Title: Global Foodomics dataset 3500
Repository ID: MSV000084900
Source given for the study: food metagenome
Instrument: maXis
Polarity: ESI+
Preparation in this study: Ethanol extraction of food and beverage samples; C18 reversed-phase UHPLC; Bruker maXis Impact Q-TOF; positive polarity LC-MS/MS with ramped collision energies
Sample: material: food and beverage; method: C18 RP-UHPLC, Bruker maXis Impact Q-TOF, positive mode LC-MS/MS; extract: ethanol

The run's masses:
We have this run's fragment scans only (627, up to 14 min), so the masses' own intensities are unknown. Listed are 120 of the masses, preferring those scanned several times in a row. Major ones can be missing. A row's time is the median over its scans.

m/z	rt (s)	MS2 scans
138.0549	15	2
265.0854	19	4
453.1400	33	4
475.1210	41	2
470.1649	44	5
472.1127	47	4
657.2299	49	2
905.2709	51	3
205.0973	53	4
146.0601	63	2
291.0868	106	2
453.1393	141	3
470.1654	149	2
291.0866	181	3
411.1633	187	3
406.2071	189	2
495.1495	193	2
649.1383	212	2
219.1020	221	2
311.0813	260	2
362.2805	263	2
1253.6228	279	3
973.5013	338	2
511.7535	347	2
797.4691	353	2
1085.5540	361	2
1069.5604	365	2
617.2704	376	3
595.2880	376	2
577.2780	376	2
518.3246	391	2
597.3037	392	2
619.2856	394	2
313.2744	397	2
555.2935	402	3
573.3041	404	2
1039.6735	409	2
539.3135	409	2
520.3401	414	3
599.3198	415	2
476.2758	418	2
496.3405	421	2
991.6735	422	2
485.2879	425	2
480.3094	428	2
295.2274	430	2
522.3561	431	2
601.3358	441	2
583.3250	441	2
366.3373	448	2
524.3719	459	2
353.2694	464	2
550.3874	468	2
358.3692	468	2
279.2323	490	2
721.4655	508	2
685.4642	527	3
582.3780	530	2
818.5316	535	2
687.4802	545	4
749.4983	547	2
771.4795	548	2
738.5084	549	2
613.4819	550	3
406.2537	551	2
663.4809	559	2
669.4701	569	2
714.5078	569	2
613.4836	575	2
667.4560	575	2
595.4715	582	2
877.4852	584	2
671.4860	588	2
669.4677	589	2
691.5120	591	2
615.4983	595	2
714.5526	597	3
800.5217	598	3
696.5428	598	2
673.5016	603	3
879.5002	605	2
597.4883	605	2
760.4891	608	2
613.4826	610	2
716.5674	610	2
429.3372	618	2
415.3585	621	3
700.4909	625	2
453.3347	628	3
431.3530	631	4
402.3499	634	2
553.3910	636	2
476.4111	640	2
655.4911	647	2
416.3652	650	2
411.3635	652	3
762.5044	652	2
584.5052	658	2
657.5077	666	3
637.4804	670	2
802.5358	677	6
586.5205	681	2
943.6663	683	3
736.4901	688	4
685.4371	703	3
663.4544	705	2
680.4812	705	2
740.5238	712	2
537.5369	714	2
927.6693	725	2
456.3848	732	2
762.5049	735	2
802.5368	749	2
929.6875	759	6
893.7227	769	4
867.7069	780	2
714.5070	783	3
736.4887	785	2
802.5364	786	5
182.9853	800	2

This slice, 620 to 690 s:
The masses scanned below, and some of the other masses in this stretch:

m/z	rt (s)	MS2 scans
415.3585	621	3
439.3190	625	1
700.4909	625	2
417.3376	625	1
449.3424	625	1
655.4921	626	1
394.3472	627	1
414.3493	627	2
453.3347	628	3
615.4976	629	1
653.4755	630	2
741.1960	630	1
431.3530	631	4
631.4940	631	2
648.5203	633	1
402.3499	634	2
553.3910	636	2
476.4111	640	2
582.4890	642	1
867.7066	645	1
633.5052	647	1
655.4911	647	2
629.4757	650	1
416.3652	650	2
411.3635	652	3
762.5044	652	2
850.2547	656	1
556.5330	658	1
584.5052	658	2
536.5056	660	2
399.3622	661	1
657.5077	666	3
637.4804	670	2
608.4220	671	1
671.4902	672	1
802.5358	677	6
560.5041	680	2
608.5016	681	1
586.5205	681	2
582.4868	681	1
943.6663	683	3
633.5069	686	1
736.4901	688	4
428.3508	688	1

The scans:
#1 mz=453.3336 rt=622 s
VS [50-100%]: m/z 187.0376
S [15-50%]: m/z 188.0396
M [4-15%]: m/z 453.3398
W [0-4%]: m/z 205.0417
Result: Best ion formula, uncertain: C28H46NaO3+. This ion alone may not settle the call.
Peaks: 187.0376 C9H8NaO3+

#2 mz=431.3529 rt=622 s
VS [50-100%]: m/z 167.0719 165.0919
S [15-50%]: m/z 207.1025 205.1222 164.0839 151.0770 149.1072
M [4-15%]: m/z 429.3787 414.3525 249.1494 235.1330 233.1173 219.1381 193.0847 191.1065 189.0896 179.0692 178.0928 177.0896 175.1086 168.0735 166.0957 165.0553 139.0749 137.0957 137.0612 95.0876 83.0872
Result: Best ion formula, uncertain: C28H47O3+. This scan alone may not settle the call.

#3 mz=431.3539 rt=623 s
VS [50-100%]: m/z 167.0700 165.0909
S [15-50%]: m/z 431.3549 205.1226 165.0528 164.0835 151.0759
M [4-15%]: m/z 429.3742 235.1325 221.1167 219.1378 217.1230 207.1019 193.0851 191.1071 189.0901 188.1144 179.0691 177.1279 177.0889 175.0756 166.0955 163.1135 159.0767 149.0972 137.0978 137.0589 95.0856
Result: Best ion formula, uncertain: C28H47O3+. This scan alone may not settle the call.
Possible structures for C28H46O3 [M+H]+ (probability): CC1=C(C)C2=C(CCC(C)(CCCC(C)CCCC(C)CCCC(C)C)O2)C(=O)C1=O (0.07); CC(=CCC1=C(O)C(C)=C(C)C(=O)C1=O)CCCC(C)CCCC(C)CCCC(C)C (0.04); Cc1c(O)cc2c(c1C)OC(C)(CCCC(C)CCCC(C)CCCC(C)C)CC2=O (0.03); not listed (0.86)
Peaks: 95.0856 C7H11+; 137.0589 C8H9O2+; 151.0759 C9H11O2+; 164.0835 C10H12O2+•; 165.0909 C10H13O2+; 167.0700 C9H11O3+; 175.0756 C11H11O2+; 177.1279 C12H17O+; 189.0901 C12H13O2+; 191.1071 C12H15O2+; 193.0851 C11H13O3+; 205.1226 C13H17O2+; 207.1019 C12H15O3+; 217.1230 C14H17O2+; 219.1378 C14H19O2+; 221.1167 C13H17O3+; 235.1325 C14H19O3+; 431.3549 C28H47O3+ (precursor)

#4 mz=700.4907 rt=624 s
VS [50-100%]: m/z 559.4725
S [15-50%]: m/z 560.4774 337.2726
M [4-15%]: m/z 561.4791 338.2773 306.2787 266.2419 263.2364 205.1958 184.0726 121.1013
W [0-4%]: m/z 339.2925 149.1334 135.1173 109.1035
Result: The ion is C38H71NO8P+.
Peaks: 121.1013 C9H13+; 184.0726 C5H15NO4P+; 205.1958 C15H25+; 263.2364 C18H31O+; 306.2787 C20H36NO+; 559.4725 C36H63O4+

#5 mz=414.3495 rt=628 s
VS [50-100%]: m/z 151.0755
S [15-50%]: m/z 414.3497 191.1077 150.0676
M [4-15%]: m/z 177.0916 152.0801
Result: Low-mass fragments fit 151.0755 C9H11O2+. Candidate ion formulas, none certain: C24H49NO2P+, score 0.08.

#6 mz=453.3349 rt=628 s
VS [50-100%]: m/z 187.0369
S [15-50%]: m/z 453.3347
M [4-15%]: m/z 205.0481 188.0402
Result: Best ion formula, uncertain: C28H46NaO3+.
Possible structures for C28H46O3 [M+Na]+ (probability): Cc1c(O)cc2c(c1C=O)OC(C)(CCCC(C)CCCC(C)CCCC(C)C)CC2 (0.11); Cc1cc(O)c(C=O)c2c1OC(C)(CCCC(C)CCCC(C)CCCC(C)C)CC2 (0.10); CC(=O)c1c(O)ccc2c1OC(C)(CCCC(C)CCCC(C)CCCC(C)C)CC2 (0.06); CC(=O)c1cc2c(cc1O)OC(C)(CCCC(C)CCCC(C)CCCC(C)C)CC2 (0.04); not listed (0.69)
Peaks: 187.0369 C9H8NaO3+; 453.3347 C28H46NaO3+ (precursor)

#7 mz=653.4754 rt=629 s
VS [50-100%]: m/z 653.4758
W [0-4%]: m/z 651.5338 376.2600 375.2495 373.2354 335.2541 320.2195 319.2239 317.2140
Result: Best ion formula, uncertain: C39H66NaO6+.
Peaks: 319.2239 C18H32NaO3+; 373.2354 C21H34NaO4+; 375.2495 C21H36NaO4+; 376.2600 C23H36O4+•; 653.4758 C39H66NaO6+ (precursor)

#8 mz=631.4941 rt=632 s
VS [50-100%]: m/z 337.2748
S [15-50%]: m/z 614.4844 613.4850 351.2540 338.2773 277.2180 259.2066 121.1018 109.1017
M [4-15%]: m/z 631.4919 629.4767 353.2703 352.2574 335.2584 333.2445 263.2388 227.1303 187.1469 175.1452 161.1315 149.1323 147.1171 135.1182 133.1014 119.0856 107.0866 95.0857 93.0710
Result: Best ion formula, uncertain: C39H67O6+.
Peaks: 95.0857 C7H11+; 107.0866 C8H11+; 109.1017 C8H13+; 119.0856 C9H11+; 121.1018 C9H13+; 133.1014 C10H13+; 147.1171 C11H15+; 149.1323 C11H17+; 259.2066 C18H27O+; 335.2584 C21H35O3+; 337.2748 C21H37O3+; 351.2540 C21H35O4+; 613.4850 C39H65O5+; 631.4919 C39H67O6+ (precursor)

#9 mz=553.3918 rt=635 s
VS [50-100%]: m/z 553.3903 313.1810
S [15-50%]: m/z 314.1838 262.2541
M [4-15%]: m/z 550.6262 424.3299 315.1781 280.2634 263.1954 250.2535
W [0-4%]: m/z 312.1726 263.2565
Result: Best ion formula, uncertain: C30H58NaO5S+.
Possible structures for C30H58O5S [M+Na]+ (probability): Didodecyl 3,3'-sulphinylbispropionate, CCCCCCCCCCCCOC(=O)CC[S+]([O-])CCC(=O)OCCCCCCCCCCCC (0.37); not listed (0.63)
Peaks: 313.1810 C15H30NaO3S+; 553.3903 C30H58NaO5S+ (precursor)

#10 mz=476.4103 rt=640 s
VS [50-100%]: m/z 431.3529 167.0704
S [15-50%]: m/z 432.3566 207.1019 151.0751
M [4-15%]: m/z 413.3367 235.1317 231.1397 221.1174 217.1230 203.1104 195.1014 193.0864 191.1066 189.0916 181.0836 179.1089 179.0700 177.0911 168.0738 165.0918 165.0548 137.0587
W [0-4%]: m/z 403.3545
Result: Losses from the precursor: C2H7N to 431.3529. Candidate ion formulas, none certain: C30H54NO3+, score 0.78. If right, neutral C30H53NO3, [M+H]+. If C30H54NO3+: peaks explained: 431.3529 C28H47O3+, 221.1174 C13H17O3+, 217.1230 C14H17O2+, 207.1019 C12H15O3+, 195.1014 C11H15O3+, 193.0864 C11H13O3+, 191.1066 C12H15O2+, 189.0916 C12H13O2+, 179.0700 C10H11O3+, 177.0911 C11H13O2+, 167.0704 C9H11O3+, 165.0918 C10H13O2+, 165.0548 C9H9O3+, 151.0751 C9H11O2+.

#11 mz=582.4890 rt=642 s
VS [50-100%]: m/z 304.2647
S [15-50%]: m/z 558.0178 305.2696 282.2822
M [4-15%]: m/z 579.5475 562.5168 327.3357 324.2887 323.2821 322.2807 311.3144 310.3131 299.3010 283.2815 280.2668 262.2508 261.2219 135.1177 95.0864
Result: Best ion formula, uncertain: C36H65NNaO3+. This ion alone may not settle the call.
Peaks: 95.0864 C7H11+; 135.1177 C10H15+; 261.2219 C18H29O+; 262.2508 C16H33NNa+; 304.2647 C20H34NO+; 324.2887 C20H38NO2+

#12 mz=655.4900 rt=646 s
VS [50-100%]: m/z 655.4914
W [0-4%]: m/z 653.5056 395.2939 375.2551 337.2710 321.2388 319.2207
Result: Best ion formula, uncertain: C39H68NaO6+. This scan alone may not settle the call.

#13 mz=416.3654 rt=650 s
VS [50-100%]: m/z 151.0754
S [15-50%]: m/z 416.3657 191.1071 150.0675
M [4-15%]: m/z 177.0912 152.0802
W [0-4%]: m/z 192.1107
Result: Candidate ion formulas, none certain: C24H51NO2P+, score 0.11.

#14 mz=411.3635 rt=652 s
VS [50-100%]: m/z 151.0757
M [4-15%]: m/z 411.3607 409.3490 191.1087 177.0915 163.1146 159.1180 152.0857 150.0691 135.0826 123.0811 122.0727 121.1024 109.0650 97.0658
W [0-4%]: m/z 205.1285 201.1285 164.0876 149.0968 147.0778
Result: Low-mass fragments fit 151.0757 C9H11O2+, 123.0811 C8H11O+, 109.0650 C7H9O+.

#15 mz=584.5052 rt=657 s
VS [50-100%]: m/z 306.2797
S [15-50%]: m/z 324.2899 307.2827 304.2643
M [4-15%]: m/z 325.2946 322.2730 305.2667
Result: C38H66NO3+; most likely C38H65NO3 as [M+H]+. No structure assigned. Likely class: Fatty Acyls.
Possible structures for C38H65NO3 [M+H]+ (probability): CCC=CCC=CCC=CCCCCCCCC(=O)NCCOC(=O)CCCCCCCC=CCC=CCCCCC (in silico) (0.11); not listed (0.89)
Peaks: 304.2643 C20H34NO+; 306.2797 C20H36NO+; 322.2730 C20H36NO2+; 324.2899 C20H38NO2+

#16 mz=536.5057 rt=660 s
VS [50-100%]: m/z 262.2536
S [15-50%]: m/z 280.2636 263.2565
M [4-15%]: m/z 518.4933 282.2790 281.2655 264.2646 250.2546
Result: Tentatively the lipid Cer 34:2;O2 (C34H65NO3, [M+H]+).
Peaks: 262.2536 C18H32N+; 280.2636 C18H34NO+; 282.2790 C18H36NO+; 518.4933 C34H64NO2+

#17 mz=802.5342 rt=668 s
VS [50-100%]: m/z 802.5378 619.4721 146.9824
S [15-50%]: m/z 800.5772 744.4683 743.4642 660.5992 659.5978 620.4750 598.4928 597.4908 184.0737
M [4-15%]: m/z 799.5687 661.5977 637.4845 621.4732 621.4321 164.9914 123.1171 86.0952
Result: C44H78NNaO8P+; most likely C44H78NO8P as [M+Na]+. No structure assigned. This scan alone may not settle the call.
Peaks: 123.1171 C9H15+; 146.9824 C2H5NaO4P+; 164.9914 C2H7NaO5P+; 597.4908 C42H63NO+•; 598.4928 C33H70NNaO4P+; 637.4845 C41H65O5+; 743.4642 C41H69NaO8P+; 802.5378 C44H78NNaO8P+ (precursor)

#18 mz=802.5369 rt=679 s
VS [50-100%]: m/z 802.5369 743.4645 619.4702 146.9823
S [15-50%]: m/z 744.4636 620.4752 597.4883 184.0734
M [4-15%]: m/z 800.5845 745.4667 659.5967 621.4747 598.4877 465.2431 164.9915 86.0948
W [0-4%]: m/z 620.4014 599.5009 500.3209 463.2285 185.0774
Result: C44H78NNaO8P+; most likely C44H78NO8P as [M+Na]+. No structure assigned.
Peaks: 146.9823 C2H5NaO4P+; 164.9915 C2H7NaO5P+; 597.4883 C39H65O4+; 599.5009 C37H68NaO4+; 743.4645 C41H69NaO8P+; 802.5369 C44H78NNaO8P+ (precursor)

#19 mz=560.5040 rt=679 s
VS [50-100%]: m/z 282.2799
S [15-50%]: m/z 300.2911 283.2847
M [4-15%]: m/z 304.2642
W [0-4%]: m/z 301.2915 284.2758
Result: Best ion formula, uncertain: C36H66NO3+.
Possible structures for C36H65NO3 [M+H]+ (probability): CCC=CCC=CCC=CCCCCCCCC(=O)OCCNC(=O)CCCCCCCCCCCCCCC (in silico) (0.12); not listed (0.88)
Peaks: 282.2799 C18H36NO+; 304.2642 C20H34NO+

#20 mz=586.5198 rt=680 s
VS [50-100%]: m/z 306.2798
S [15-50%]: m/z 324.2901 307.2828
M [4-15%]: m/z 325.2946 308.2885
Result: C38H68NO3+; most likely C38H67NO3 as [M+H]+. No structure assigned.
Possible structures for C38H67NO3 [M+H]+ (probability): CCCCCC=CCC=CCCCCCCCC(=O)NCCOC(=O)CCCCCCCC=CCC=CCCCCC (in silico) (0.18); CCCCCC=CCC=CCCCCCCCC(=O)N(CCO)C(=O)CCCCCCCC=CCC=CCCCCC (0.04); not listed (0.78)
Peaks: 306.2798 C20H36NO+; 324.2901 C20H38NO2+

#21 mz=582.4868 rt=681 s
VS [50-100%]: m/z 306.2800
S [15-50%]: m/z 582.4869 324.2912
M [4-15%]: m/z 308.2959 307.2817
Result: C36H65NNaO3+; most likely C36H65NO3 as [M+Na]+. No structure assigned. This ion alone may not settle the call.
Peaks: 306.2800 C20H36NO+; 308.2959 C20H38NO+; 582.4869 C36H65NNaO3+ (precursor)

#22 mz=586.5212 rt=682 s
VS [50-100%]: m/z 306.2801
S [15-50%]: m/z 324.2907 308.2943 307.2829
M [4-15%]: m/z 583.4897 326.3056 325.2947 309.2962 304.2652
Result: C38H68NO3+; most likely C38H67NO3 as [M+H]+. No structure assigned.
Possible structures for C38H67NO3 [M+H]+ (probability): CCCCCC=CCC=CCCCCCCCC(=O)NCCOC(=O)CCCCCCCC=CCC=CCCCCC (in silico) (0.17); CCCCCC=CCC=CCCCCCCCC(=O)N(CCO)C(=O)CCCCCCCC=CCC=CCCCCC (0.14); not listed (0.69)
Peaks: 306.2801 C20H36NO+; 308.2943 C20H38NO+; 324.2907 C20H38NO2+; 326.3056 C20H40NO2+

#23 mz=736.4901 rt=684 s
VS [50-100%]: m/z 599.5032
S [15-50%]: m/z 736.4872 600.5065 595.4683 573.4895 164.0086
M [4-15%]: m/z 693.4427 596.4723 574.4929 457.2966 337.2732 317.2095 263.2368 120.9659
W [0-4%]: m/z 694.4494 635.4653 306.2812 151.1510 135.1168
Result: C39H72NNaO8P+; most likely C39H72NO8P as [M+Na]+. No structure assigned.
Peaks: 164.0086 C2H8NNaO4P+; 263.2368 C18H31O+; 317.2095 C18H30NaO3+; 337.2732 C21H37O3+; 573.4895 C37H65O4+; 595.4683 C37H64NaO4+; 736.4872 C39H72NNaO8P+ (precursor)

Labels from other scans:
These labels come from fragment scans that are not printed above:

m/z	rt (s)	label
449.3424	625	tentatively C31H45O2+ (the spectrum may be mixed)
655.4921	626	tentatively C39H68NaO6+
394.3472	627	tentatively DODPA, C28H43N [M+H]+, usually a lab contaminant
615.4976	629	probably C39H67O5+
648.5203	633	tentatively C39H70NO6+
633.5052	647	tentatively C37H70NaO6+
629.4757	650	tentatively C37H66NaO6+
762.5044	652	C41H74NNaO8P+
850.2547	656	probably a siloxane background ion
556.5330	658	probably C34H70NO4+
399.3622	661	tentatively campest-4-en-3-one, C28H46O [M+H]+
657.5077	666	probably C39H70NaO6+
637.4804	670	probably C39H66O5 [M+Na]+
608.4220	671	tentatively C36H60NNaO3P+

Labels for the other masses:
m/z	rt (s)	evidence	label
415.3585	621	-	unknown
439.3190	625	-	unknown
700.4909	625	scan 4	C38H71NO8P+
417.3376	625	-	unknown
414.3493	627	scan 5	unknown
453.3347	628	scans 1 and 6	tentatively C28H46NaO3+
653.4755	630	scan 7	tentatively C39H66NaO6+
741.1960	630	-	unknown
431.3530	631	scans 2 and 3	tentatively C28H47O3+
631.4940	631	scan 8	tentatively C39H67O6+
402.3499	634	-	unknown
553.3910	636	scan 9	tentatively C30H58NaO5S+
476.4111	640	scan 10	unknown
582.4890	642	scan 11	tentatively C36H65NNaO3+
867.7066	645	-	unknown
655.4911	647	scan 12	tentatively C39H68NaO6+
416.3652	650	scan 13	unknown
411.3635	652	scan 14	unknown
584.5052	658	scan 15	probably C38H65NO3 [M+H]+
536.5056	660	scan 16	tentatively Cer 34:2;O2, C34H65NO3 [M+H]+
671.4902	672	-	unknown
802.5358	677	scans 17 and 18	probably C44H78NO8P [M+Na]+
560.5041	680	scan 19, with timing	probably [M+H]+ of the molecule that gives 582.4868 (C36H65NO3)
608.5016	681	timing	probably [M+Na]+ of the molecule that gives 586.5205 (C38H67NO3)
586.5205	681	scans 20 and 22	probably C38H67NO3 [M+H]+
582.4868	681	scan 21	probably C36H65NO3 [M+Na]+
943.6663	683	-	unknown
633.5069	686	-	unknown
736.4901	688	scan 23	probably C39H72NO8P [M+Na]+
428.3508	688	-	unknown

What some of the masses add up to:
- At 681 s, 2 masses probably come from one molecule, C38H67NO3: 586.5205 [M+H]+ and 608.5016 [M+Na]+.
- At 681 s, 2 masses probably come from one molecule, C36H65NO3: 582.4868 [M+Na]+ and 560.5041 [M+H]+.